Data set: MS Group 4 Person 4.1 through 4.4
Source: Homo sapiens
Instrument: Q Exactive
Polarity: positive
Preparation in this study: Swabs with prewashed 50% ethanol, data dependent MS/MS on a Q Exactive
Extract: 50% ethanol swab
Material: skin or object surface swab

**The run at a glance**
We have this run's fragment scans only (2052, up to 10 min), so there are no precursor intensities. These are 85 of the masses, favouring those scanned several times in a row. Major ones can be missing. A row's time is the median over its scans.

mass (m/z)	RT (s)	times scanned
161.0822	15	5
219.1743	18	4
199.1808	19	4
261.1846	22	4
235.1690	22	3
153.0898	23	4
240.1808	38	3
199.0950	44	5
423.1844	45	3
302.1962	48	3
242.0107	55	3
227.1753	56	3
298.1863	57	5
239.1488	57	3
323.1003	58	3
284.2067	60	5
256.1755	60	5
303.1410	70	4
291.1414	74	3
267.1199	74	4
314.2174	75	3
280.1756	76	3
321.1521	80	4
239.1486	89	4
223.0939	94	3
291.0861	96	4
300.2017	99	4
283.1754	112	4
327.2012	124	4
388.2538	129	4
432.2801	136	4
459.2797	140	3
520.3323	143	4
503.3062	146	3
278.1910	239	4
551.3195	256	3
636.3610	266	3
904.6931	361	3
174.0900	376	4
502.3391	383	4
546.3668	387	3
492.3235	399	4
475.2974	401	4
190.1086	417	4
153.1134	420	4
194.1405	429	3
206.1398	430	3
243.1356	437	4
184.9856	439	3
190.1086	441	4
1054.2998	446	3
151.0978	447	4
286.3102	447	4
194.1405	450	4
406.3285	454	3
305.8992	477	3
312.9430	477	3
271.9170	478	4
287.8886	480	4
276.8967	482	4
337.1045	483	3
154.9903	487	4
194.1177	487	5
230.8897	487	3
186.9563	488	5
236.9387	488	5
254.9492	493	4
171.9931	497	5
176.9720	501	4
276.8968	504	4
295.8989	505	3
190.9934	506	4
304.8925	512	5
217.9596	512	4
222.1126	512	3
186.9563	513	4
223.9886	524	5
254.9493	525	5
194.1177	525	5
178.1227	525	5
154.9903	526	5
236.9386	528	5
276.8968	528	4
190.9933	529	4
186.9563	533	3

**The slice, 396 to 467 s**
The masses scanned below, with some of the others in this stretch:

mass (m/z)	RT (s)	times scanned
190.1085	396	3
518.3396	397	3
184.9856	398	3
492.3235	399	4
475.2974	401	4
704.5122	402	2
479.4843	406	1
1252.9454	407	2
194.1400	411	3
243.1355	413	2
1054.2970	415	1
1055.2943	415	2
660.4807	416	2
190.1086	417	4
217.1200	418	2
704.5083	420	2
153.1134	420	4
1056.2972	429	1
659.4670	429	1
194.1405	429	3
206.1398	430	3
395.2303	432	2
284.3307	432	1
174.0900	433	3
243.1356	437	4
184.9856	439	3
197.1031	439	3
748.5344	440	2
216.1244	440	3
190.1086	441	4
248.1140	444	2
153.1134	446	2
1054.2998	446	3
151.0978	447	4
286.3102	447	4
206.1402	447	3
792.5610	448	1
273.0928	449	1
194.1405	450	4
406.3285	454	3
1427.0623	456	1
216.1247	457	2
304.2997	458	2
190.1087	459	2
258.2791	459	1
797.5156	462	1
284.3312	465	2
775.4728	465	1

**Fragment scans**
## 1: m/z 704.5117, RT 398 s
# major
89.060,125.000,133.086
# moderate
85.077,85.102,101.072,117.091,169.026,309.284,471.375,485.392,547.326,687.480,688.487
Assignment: Tentative composition C34H74NO13+. This spectrum alone may not be enough to confirm it.

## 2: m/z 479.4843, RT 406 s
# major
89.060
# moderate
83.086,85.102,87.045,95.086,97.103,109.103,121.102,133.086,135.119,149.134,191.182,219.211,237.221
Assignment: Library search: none. Formula: undetermined. Small ions: 121.102 C9H13+, 89.060 C4H9O2+, 87.045 C4H7O2+, 85.102 C6H13+, 83.086 C6H11+. Possible markers: 89.060 (polyethylene glycol unit).

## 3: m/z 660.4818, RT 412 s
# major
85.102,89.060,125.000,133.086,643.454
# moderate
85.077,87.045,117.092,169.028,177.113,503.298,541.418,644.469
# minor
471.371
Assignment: Fragments: 643.454 C32H68O10P+, 503.298 C22H48O10P+, 125.000 C2H6O4P+, 89.060 C4H9O2+, 85.102 C6H13+. Likely formula C32H67O10P ([M+NH4]+, ion C32H71NO10P+). Estimated probability 0.90.
Candidates for C32H67O10P [M+NH4]+, with the chance of each: bis[2-[2-(2-decoxyethoxy)ethoxy]ethyl] hydrogen phosphate, CCCCCCCCCCOCCOCCOCCOP(=O)(O)OCCOCCOCCOCCCCCCCCCC: 0.38 | something else: 0.62

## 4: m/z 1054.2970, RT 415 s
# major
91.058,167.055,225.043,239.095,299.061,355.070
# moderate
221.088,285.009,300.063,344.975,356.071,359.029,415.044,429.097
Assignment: Likely siloxane background ion. Estimated probability 0.95.

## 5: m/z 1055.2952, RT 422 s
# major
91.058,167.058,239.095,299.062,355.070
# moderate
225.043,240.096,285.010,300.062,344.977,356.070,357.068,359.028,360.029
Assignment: Likely siloxane background ion. Estimated probability 0.95.

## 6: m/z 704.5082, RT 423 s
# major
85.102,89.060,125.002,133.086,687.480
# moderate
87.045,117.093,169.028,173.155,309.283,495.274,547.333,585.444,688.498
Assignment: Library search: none. Formula: undetermined. Losses from the precursor: NH3 to 687.480. Small ions: 89.060 C4H9O2+, 85.102 C6H13+. Possible markers: 89.060 (polyethylene glycol unit).

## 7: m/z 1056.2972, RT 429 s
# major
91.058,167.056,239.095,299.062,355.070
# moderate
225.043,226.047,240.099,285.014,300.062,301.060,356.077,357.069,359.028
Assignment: Likely siloxane background ion. Estimated probability 0.95.

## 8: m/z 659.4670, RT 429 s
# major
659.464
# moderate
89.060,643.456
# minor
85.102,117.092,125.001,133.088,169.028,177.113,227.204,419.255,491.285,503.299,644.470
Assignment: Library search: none. Formula: undetermined. Small ions: 117.092 C6H13O2+, 89.060 C4H9O2+, 85.102 C6H13+. Possible markers: 89.060 (polyethylene glycol unit).

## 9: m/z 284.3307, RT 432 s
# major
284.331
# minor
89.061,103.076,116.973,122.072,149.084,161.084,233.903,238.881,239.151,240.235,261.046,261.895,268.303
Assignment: Tentative composition C19H42N+. This scan alone may not settle the call.

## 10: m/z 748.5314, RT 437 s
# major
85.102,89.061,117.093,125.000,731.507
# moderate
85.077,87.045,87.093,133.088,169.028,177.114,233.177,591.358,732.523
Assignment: Assigned ions: 731.507 C36H76O12P+, 125.000 C2H6O4P+, 85.102 C6H13+. Tentative composition C36H79NO12P+. Estimated probability 0.54.
Candidates for C36H75O12P [M+NH4]+, with the chance of each: CCCCCCCCCCOCCOCCOCCOCCOP(=O)(O)OCCOCCOCCOCCOCCCCCCCCCC: 0.44 | something else: 0.56

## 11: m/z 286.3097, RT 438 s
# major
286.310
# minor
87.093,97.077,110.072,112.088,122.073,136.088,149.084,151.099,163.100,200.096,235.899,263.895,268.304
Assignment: Tentative composition C18H40NO+. This scan alone may not settle the call.

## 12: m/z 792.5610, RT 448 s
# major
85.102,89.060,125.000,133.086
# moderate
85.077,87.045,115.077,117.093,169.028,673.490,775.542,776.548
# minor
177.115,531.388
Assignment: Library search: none. Formula: undetermined. Small ions: 115.077 C6H11O2+, 89.060 C4H9O2+, 85.102 C6H13+. Possible markers: 89.060 (polyethylene glycol unit).

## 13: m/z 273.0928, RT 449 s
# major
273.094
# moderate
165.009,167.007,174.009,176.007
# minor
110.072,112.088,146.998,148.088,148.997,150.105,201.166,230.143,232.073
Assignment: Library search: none. Formula: undetermined.

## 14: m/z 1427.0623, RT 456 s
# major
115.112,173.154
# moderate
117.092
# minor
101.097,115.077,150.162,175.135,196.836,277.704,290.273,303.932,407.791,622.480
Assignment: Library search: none. Formula: undetermined. Small ions: 117.092 C6H13O2+, 101.097 C6H13O+.

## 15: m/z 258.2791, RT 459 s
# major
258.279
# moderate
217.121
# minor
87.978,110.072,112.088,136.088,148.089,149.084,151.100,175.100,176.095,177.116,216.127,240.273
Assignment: Tentative composition C16H36NO+. This scan alone may not settle the call.

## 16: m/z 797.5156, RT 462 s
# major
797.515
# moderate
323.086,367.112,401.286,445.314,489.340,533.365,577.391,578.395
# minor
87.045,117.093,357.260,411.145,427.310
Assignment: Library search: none. Formula: undetermined.

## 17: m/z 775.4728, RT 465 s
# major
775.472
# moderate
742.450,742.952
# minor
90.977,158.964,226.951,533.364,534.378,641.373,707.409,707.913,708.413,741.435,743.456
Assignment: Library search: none. Formula: undetermined. Losses from the precursor: C5H8 to 707.409.

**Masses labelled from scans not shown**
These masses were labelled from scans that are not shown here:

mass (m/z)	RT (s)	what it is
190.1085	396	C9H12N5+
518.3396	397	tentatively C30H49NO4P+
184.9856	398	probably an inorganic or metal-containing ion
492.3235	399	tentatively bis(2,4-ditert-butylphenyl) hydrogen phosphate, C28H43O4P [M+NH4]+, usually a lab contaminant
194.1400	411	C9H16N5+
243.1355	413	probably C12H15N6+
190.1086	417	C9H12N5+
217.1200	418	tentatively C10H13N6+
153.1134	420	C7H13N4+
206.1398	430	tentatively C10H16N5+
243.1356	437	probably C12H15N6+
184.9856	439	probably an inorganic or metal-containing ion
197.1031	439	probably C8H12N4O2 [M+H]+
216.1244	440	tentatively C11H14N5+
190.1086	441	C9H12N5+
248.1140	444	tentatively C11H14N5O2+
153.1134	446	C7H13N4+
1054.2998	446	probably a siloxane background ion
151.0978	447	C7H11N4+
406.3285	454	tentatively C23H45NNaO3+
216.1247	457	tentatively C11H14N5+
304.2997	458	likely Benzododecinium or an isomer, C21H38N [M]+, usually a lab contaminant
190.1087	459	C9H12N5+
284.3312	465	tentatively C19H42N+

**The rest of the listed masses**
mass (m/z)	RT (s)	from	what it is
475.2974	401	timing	probably [M+H]+ of the molecule that gives 492.3235 (C28H43O4P), usually a lab contaminant
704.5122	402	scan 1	tentatively C34H74NO13+
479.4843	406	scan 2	unknown
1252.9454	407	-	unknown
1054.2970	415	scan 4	probably a siloxane background ion
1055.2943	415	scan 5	probably a siloxane background ion
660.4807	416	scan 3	probably C32H67O10P [M+NH4]+
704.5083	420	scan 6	unknown
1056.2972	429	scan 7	probably a siloxane background ion
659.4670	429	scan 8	unknown
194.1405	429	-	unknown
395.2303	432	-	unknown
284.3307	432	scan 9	tentatively C19H42N+
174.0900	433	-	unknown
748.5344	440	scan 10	tentatively C36H79NO12P+
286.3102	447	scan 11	tentatively C18H40NO+
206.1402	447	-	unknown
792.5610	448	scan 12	unknown
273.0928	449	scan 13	unknown
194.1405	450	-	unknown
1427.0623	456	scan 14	unknown
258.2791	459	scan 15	tentatively C16H36NO+
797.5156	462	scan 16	unknown
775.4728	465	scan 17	unknown

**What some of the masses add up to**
- At 399 s, 2 masses probably come from one molecule, tentatively bis(2,4-ditert-butylphenyl) hydrogen phosphate (C28H43O4P), usually a lab contaminant: 492.3235 [M+NH4]+ and 475.2974 [M+H]+.